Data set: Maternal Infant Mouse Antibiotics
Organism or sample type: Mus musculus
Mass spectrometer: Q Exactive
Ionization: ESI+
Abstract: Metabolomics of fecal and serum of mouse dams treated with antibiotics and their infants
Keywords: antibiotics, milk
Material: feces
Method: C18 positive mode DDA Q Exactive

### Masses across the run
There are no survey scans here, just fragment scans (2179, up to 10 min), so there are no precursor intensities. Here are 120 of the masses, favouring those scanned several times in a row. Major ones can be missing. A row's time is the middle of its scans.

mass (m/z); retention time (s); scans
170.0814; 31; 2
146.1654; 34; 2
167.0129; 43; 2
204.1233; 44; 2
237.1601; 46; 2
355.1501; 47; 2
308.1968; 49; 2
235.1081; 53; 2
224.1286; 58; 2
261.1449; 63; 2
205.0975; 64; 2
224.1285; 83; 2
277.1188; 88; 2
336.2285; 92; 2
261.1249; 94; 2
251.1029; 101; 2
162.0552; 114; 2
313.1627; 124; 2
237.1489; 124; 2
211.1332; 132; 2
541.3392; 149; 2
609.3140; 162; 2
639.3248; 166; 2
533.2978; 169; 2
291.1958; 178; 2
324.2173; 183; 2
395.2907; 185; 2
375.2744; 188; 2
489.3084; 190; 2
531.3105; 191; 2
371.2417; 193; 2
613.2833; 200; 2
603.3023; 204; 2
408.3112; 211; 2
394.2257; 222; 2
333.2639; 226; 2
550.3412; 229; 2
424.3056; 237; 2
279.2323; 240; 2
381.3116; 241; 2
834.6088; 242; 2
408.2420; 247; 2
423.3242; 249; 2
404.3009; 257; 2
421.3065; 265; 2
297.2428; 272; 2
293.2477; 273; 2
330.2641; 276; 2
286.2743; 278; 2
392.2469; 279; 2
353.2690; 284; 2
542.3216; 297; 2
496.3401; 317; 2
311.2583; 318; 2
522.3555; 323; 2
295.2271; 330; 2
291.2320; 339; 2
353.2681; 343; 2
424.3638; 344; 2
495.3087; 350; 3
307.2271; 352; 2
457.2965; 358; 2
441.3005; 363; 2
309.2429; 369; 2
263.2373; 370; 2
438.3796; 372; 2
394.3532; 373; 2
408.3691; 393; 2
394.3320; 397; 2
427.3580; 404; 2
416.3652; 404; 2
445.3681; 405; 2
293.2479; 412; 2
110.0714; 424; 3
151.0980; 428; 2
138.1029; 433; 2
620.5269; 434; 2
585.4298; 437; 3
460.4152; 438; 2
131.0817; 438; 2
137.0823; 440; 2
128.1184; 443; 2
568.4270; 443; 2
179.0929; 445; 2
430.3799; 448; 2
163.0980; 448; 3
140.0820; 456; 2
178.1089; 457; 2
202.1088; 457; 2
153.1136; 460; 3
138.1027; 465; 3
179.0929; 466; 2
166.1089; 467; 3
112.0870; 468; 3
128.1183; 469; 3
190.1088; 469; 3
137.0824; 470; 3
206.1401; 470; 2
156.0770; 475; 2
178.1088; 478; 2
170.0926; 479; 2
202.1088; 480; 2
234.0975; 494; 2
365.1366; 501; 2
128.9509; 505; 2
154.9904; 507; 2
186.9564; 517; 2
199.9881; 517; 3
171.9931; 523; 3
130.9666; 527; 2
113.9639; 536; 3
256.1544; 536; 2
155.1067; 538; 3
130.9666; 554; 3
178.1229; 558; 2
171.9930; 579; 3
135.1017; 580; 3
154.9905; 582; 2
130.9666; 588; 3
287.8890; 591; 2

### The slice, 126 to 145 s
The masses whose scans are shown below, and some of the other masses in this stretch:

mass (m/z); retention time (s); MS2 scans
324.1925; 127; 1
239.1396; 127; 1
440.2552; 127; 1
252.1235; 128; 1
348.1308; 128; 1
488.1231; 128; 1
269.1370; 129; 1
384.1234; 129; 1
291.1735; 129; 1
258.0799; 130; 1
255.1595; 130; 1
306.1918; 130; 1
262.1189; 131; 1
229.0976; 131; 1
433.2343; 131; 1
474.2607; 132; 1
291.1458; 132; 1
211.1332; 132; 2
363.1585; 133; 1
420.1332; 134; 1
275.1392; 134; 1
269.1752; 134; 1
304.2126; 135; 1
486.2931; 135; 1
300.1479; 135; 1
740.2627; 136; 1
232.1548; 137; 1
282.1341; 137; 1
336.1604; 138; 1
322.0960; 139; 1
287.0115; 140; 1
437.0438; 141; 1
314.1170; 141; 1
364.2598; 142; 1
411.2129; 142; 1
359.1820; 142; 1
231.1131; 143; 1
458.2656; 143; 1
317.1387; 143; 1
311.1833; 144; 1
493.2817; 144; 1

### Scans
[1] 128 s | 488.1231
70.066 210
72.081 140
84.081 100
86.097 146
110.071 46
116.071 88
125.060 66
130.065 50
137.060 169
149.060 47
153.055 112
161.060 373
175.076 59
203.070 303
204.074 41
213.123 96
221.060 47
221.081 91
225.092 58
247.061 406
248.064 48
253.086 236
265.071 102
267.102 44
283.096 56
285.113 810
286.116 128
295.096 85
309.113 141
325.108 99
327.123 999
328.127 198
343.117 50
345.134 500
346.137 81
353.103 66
By mass alone: 153.055 C8H9O3+, 130.065 C9H8N+, 125.060 C7H9O2+, 116.071 C5H10NO2+, 86.097 C5H12N+, 84.081 C5H10N+, 72.081 C4H10N+, 70.066 C4H8N+.

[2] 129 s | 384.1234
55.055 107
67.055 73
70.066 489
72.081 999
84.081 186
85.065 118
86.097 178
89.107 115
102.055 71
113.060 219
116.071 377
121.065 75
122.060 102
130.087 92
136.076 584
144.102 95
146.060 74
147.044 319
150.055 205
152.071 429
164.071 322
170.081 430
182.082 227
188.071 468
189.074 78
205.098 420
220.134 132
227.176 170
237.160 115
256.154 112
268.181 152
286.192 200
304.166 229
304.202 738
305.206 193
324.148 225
Likely formula C16H21N3O6S ([M+H]+, ion C16H22N3O6S+). Estimated probability 0.85. Likely class: Carboxylic acids and derivatives.
Assigned peaks: 304.166 C16H22N3O3+ (SO3 lost); 256.154 C13H22NO4+; 237.160 C13H21N2O2+; 220.134 C13H18NO2+; 205.098 C11H13N2O2+; 188.071 C11H10NO2+; 182.082 C9H12NO3+; 170.081 C8H12NO3+; 164.071 C9H10NO2+; 152.071 C8H10NO2+; 150.055 C8H8NO2+; 147.044 C9H7O2+; 146.060 C9H8NO+; 144.102 C7H14NO2+; 136.076 C8H10NO+; 130.087 C6H12NO2+; 122.060 C7H8NO+; 121.065 C8H9O+; 116.071 C5H10NO2+; 113.060 C6H9O2+; 102.055 C4H8NO2+; 89.107 C4H13N2+; 86.097 C5H12N+; 85.065 C5H9O+; 84.081 C5H10N+; 72.081 C4H10N+; 70.066 C4H8N+; 67.055 C5H7+; 55.055 C4H7+
Candidates for C16H21N3O6S [M+H]+, with the chance of each: CC(C)C(N)C(=O)NC(Cc1cn(S(=O)(=O)O)c2ccccc12)C(=O)O (in silico) 0.13; other 0.87

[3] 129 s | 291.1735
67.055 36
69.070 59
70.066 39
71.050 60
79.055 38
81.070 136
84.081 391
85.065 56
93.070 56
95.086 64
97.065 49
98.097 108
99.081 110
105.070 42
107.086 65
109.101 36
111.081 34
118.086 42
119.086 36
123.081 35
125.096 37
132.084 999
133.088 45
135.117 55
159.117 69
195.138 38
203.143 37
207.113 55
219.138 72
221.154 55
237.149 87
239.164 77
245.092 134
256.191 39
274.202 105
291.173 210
Likely formula C13H26N2O3S ([M+H]+, ion C13H27N2O3S+). Estimated probability 0.86. Likely class: Carboxylic acids and derivatives. This scan alone may not settle the call.
Assigned peaks: 291.173 C13H27N2O3S+ precursor; 159.117 C12H15+; 135.117 C10H15+; 132.084 C6H14NS+; 118.086 C5H12NO2+; 107.086 C8H11+; 105.070 C8H9+; 99.081 C6H11O+; 98.097 C6H12N+; 97.065 C6H9O+; 95.086 C7H11+; 93.070 C7H9+; 85.065 C5H9O+; 84.081 C5H10N+; 81.070 C6H9+; 71.050 C4H7O+; 69.070 C5H9+

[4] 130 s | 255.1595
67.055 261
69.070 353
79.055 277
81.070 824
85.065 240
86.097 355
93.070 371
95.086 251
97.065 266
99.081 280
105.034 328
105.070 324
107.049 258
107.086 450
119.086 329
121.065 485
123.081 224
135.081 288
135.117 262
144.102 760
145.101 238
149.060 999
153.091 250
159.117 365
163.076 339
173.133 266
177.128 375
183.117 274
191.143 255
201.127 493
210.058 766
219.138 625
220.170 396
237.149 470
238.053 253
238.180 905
Mass differences fit H2O to 237.149, 2 H2O to 219.138, 3 H2O to 201.127, CH2O2 + H2O to 191.143. By mass alone: 135.117 C10H15+, 135.081 C9H11O+, 123.081 C8H11O+, 121.065 C8H9O+, 119.086 C9H11+, 107.086 C8H11+, 107.049 C7H7O+, 105.070 C8H9+, 99.081 C6H11O+, 97.065 C6H9O+, 95.086 C7H11+, 93.070 C7H9+, 86.097 C5H12N+, 85.065 C5H9O+, 81.070 C6H9+, 79.055 C6H7+, 69.070 C5H9+, 67.055 C5H7+.

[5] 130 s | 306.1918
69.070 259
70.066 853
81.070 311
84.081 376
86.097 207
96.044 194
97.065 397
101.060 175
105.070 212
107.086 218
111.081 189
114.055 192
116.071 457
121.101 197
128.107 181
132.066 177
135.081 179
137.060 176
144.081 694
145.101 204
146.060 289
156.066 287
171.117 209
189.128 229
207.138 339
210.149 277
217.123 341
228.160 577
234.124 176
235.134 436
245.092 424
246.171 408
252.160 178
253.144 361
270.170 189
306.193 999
Likely formula C14H27NO6 ([M+H]+, ion C14H28NO6+). This scan alone may not settle the call. Estimated probability 0.72.
Assigned peaks: 306.193 C14H28NO6+ precursor; 270.170 C14H24NO4+ (2 H2O lost); 253.144 C14H21O4+ (2 H2O + NH3 lost); 252.160 C14H22NO3+ (3 H2O lost); 246.171 C12H24NO4+ (C2H4O2 lost); 235.134 C14H19O3+; 228.160 C12H22NO3+ (C2H6O3 lost); 217.123 C14H17O2+; 210.149 C12H20NO2+; 207.138 C13H19O2+; 189.128 C13H17O+; 171.117 C13H15+; 156.066 C7H10NO3+; 146.060 C9H8NO+; 145.101 C11H13+; 144.081 C10H10N+; 137.060 C8H9O2+; 135.081 C9H11O+; 132.066 C5H10NO3+; 128.107 C7H14NO+; 116.071 C5H10NO2+; 114.055 C5H8NO2+; 111.081 C7H11O+; 107.086 C8H11+; 105.070 C8H9+; 101.060 C5H9O2+; 97.065 C6H9O+; 96.044 C5H6NO+; 86.097 C5H12N+; 84.081 C5H10N+; 81.070 C6H9+; 70.066 C4H8N+; 69.070 C5H9+

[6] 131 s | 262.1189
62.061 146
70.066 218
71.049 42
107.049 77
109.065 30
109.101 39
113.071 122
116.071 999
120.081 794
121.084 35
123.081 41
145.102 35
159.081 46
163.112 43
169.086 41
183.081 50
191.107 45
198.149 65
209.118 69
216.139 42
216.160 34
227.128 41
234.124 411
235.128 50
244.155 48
Likely formula C13H15N3O3 ([M+H]+, ion C13H16N3O3+). Estimated probability 0.73.
Assigned peaks: 234.124 C12H16N3O2+ (CO lost); 191.107 C12H15O2+ (CHN3O lost); 169.086 C9H13O3+ (C4H3N3 lost); 163.112 C11H15O+ (C2HN3O2 lost); 159.081 C11H11O+; 123.081 C8H11O+; 120.081 C8H10N+; 116.071 C5H10NO2+; 113.071 C5H9N2O+; 107.049 C7H7O+; 71.049 C4H7O+; 70.066 C4H8N+; 62.061 C2H8NO+

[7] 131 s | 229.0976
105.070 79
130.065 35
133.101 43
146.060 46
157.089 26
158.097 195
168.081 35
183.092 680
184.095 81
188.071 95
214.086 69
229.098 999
[M+H]+ of C13H12N2O2; best candidate, uncertain: CC1=NC(C(=O)O)Cc2c1[nH]c1ccccc21. Estimated probability 0.55.
Assigned peaks: 229.098 C13H13N2O2+ precursor; 188.071 C11H10NO2+ (C2H3N lost); 183.092 C12H11N2+ (CH2O2 lost); 168.081 C12H10N+ (CH3NO2 lost); 158.097 C11H12N+ (C2HNO2 lost); 146.060 C9H8NO+ (C4H5NO lost); 133.101 C10H13+ (C3N2O2 lost); 130.065 C9H8N+ (C4H5NO2 lost); 105.070 C8H9+
Candidates for C13H12N2O2 [M+H]+, with the chance of each: CC1=NC(C(=O)O)Cc2c1[nH]c1ccccc21 0.55; other 0.45

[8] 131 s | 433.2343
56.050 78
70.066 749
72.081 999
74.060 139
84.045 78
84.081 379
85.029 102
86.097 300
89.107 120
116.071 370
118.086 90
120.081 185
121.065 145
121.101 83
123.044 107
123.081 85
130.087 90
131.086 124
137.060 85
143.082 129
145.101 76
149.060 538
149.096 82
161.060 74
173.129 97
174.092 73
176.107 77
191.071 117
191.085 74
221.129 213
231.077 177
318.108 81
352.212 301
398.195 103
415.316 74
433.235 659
Composition C23H33N2O6+; not identified further. This scan alone may not settle the call. Estimated probability 0.94.
Assigned peaks: 433.235 C23H33N2O6+ precursor; 398.195 C23H28NO5+ (H2O + NH3 lost); 352.212 C19H30NO5+ (C4H3NO lost); 231.077 C12H11N2O3+; 221.129 C12H17N2O2+; 191.085 C15H11+; 191.071 C11H11O3+; 176.107 C11H14NO+; 174.092 C11H12NO+; 173.129 C8H17N2O2+; 161.060 C10H9O2+; 149.096 C10H13O+; 149.060 C9H9O2+; 145.101 C11H13+; 143.082 C6H11N2O2+; 137.060 C8H9O2+; 131.086 C10H11+; 130.087 C6H12NO2+; 123.081 C8H11O+; 123.044 C7H7O2+; 121.065 C8H9O+; 120.081 C8H10N+; 118.086 C5H12NO2+; 116.071 C5H10NO2+; 89.107 C4H13N2+; 86.097 C5H12N+; 85.029 C4H5O2+; 84.081 C5H10N+; 84.045 C4H6NO+; 74.060 C3H8NO+; 72.081 C4H10N+; 70.066 C4H8N+; 56.050 C3H6N+

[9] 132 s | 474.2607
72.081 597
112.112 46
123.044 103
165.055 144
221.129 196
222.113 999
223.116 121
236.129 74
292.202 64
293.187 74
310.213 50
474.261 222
[M+H]+ of C25H35N3O6, probably Di-dihydrocaffeoyl spermidine, O=C(CCc1ccc(O)c(O)c1)NCCCCNCCCNC(=O)CCc1ccc(O)c(O)c1. Estimated probability 0.79. Likely class: Phenols.
Assigned peaks: 474.261 C25H36N3O6+ precursor; 310.213 C16H28N3O3+; 293.187 C16H25N2O3+; 292.202 C16H26N3O2+; 236.129 C13H18NO3+ from *CCCCNC(=O)CCc1ccc(O)c(O)c1; 222.113 C12H16NO3+ from *CCCNC(=O)CCc1ccc(O)c(O)c1; 221.129 C12H17N2O2+; 165.055 C9H9O3+ from *C(=O)CCc1ccc(O)c(O)c1; 123.044 C7H7O2+ from *Cc1ccc(O)c(O)c1; 112.112 C7H14N+; 72.081 C4H10N+
Candidates for C25H35N3O6 [M+H]+, with the chance of each: Di-dihydrocaffeoyl spermidine, O=C(CCc1ccc(O)c(O)c1)NCCCCNCCCNC(=O)CCc1ccc(O)c(O)c1 0.79; NCCCCN(CCCNC(=O)CCc1ccc(O)c(O)c1)C(=O)CCc1ccc(O)c(O)c1 0.06; NCCCNCCCCN(C(=O)CCc1ccc(O)c(O)c1)C(=O)CCc1ccc(O)c(O)c1 0.03; NCCCN(CCCCNC(=O)CCc1ccc(O)c(O)c1)C(=O)CCc1ccc(O)c(O)c1 0.03; other 0.09

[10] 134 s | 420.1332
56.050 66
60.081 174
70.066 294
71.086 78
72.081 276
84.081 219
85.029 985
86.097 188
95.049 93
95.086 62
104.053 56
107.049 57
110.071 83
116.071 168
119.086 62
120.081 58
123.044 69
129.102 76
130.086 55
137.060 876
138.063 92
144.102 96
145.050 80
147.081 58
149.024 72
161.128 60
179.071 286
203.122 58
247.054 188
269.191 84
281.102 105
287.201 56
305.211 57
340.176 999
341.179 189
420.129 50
Likely formula C17H25NO9S ([M+H]+, ion C17H26NO9S+). Estimated probability 0.90. Likely class: Fatty Acyls.
Assigned peaks: 420.129 C17H26NO9S+ precursor; 340.176 C17H26NO6+ (SO3 lost); 281.102 C14H17O6+; 179.071 C10H11O3+; 149.024 C8H5O3+; 147.081 C10H11O+; 145.050 C6H9O4+; 144.102 C7H14NO2+; 137.060 C8H9O2+; 130.086 C6H12NO2+; 123.044 C7H7O2+; 120.081 C8H10N+; 119.086 C9H11+; 116.071 C5H10NO2+; 107.049 C7H7O+; 104.053 C4H10NS+; 95.086 C7H11+; 95.049 C6H7O+; 86.097 C5H12N+; 85.029 C4H5O2+; 84.081 C5H10N+; 72.081 C4H10N+; 71.086 C5H11+; 70.066 C4H8N+; 60.081 C3H10N+; 56.050 C3H6N+

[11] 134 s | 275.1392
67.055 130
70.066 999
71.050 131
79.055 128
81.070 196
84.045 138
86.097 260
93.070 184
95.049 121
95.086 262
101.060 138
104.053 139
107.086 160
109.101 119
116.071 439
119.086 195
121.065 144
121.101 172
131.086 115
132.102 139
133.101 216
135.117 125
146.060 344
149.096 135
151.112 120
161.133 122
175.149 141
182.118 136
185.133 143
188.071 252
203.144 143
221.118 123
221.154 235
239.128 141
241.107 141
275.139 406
Composition C15H19N2O3+; not identified further. This ion alone may not settle the call. Estimated probability 0.94.
Assigned peaks: 275.139 C15H19N2O3+ precursor; 221.118 C13H17O3+ (C2H2N2 lost); 203.144 C14H19O+ (CN2O2 lost); 188.071 C11H10NO2+ (C4H9NO lost); 185.133 C14H17+ (CH2N2O3 lost); 182.118 C10H16NO2+ (C5H3NO lost); 175.149 C13H19+ (C2N2O3 lost); 161.133 C12H17+; 151.112 C10H15O+; 149.096 C10H13O+; 146.060 C9H8NO+; 135.117 C10H15+; 133.101 C10H13+; 132.102 C6H14NO2+; 131.086 C10H11+; 121.065 C8H9O+; 119.086 C9H11+; 116.071 C5H10NO2+; 109.101 C8H13+; 107.086 C8H11+; 101.060 C5H9O2+; 95.086 C7H11+; 95.049 C6H7O+; 93.070 C7H9+; 86.097 C5H12N+; 84.045 C4H6NO+; 81.070 C6H9+; 79.055 C6H7+; 71.050 C4H7O+; 70.066 C4H8N+; 67.055 C5H7+

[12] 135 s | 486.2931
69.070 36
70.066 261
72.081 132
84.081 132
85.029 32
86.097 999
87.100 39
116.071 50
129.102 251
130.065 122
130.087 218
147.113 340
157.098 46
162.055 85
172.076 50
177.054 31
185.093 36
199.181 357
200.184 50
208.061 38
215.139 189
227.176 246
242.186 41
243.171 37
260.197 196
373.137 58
Tentative composition C22H40N5O7+. Estimated probability 0.55.
Assigned peaks: 260.197 C12H26N3O3+; 242.186 C12H24N3O2+; 227.176 C12H23N2O2+; 215.139 C10H19N2O3+; 199.181 C11H23N2O+; 172.076 C11H10NO+; 162.055 C9H8NO2+; 157.098 C7H13N2O2+; 147.113 C6H15N2O2+; 130.087 C6H12NO2+; 130.065 C9H8N+; 129.102 C6H13N2O+; 116.071 C5H10NO2+; 86.097 C5H12N+; 84.081 C5H10N+; 72.081 C4H10N+; 70.066 C4H8N+

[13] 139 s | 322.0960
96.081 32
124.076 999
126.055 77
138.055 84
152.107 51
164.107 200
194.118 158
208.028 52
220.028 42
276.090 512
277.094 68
Formula C12H19NO7S ([M+H]+), rings plus double bonds: 4. No structure assigned.
Assigned peaks: 276.090 C11H18NO5S+ (CH2O2 lost); 220.028 C7H10NO5S+; 208.028 C6H10NO5S+; 194.118 C11H16NO2+; 164.107 C10H14NO+; 152.107 C9H14NO+; 138.055 C7H8NO2+; 126.055 C6H8NO2+; 124.076 C7H10NO+

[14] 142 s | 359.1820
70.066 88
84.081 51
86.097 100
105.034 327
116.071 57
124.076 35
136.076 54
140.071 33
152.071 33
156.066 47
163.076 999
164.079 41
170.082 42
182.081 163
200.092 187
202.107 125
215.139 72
Formula C16H26N2O7 ([M+H]+), rings plus double bonds: 5. No structure assigned.
Assigned peaks: 215.139 C10H19N2O3+; 202.107 C9H16NO4+; 200.092 C9H14NO4+; 182.081 C9H12NO3+; 170.082 C8H12NO3+; 163.076 C10H11O2+; 156.066 C7H10NO3+; 136.076 C8H10NO+; 116.071 C5H10NO2+; 105.034 C7H5O+; 86.097 C5H12N+; 84.081 C5H10N+; 70.066 C4H8N+

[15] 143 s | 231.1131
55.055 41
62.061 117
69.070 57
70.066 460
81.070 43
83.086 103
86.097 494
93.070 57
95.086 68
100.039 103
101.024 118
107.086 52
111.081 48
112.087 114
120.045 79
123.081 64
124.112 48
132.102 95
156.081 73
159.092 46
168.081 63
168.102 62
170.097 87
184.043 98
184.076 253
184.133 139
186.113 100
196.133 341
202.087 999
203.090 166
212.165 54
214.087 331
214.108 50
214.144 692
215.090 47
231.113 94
Likely formula C13H14N2O2 ([M+H]+, ion C13H15N2O2+). Estimated probability 0.91.
Assigned peaks: 231.113 C13H15N2O2+ precursor; 214.087 C13H12NO2+ (NH3 lost); 202.087 C12H12NO2+ (CH3N lost); 184.076 C12H10NO+ (CH5NO lost); 170.097 C12H12N+ (CH3NO2 lost); 168.081 C12H10N+ (CH5NO2 lost); 159.092 C10H11N2+ (C3H4O2 lost); 156.081 C11H10N+ (C2H5NO2 lost); 123.081 C8H11O+; 120.045 C7H6NO+; 111.081 C7H11O+; 107.086 C8H11+; 100.039 C4H6NO2+; 95.086 C7H11+; 93.070 C7H9+; 83.086 C6H11+; 81.070 C6H9+; 70.066 C4H8N+; 69.070 C5H9+; 62.061 C2H8NO+; 55.055 C4H7+
Candidates for C13H14N2O2 [M+H]+, with the chance of each: 2-{1H,2H,3H,4H,9H-pyrido[3,4-b]indol-1-yl}acetic acid, O=C(O)CC1NCCc2c1[nH]c1ccccc21 0.17; CC1(C(=O)O)NCCc2c1[nH]c1ccccc21 0.11; CC1NCC(C(=O)O)c2c1[nH]c1ccccc21 0.06; other 0.66

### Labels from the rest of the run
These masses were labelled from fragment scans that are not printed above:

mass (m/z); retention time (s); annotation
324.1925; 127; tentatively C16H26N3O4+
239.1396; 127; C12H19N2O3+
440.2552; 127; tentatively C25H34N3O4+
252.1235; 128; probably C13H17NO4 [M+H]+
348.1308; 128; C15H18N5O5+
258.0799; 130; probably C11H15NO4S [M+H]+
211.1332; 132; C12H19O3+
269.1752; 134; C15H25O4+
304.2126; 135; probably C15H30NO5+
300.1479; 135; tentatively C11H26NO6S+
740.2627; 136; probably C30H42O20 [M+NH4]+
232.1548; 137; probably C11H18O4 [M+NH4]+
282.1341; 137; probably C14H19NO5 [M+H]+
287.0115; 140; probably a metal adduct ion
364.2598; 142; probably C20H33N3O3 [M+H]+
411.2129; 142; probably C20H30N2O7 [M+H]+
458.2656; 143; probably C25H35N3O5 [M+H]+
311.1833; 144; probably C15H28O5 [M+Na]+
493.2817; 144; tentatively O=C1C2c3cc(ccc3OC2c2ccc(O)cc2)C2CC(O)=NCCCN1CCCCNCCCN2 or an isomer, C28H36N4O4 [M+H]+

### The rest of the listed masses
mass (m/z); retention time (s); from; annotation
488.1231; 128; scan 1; unlabelled
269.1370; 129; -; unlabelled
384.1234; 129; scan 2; probably C16H21N3O6S [M+H]+
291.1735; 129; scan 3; probably C13H26N2O3S [M+H]+
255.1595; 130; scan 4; unlabelled
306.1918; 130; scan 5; probably C14H27NO6 [M+H]+
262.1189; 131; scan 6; probably C13H15N3O3 [M+H]+
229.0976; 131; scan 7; tentatively CC1=NC(C(=O)O)Cc2c1[nH]c1ccccc21, C13H12N2O2 [M+H]+
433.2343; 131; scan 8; probably C23H33N2O6+
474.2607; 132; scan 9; likely Di-dihydrocaffeoyl spermidine, C25H35N3O6 [M+H]+
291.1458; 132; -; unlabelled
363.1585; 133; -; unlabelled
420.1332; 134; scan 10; probably C17H25NO9S [M+H]+
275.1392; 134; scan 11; probably C15H19N2O3+
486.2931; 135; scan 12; tentatively C22H40N5O7+
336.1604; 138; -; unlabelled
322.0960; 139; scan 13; probably C12H19NO7S [M+H]+
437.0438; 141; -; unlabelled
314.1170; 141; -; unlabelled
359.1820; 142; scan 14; probably C16H26N2O7 [M+H]+
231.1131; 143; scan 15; probably C13H14N2O2 [M+H]+
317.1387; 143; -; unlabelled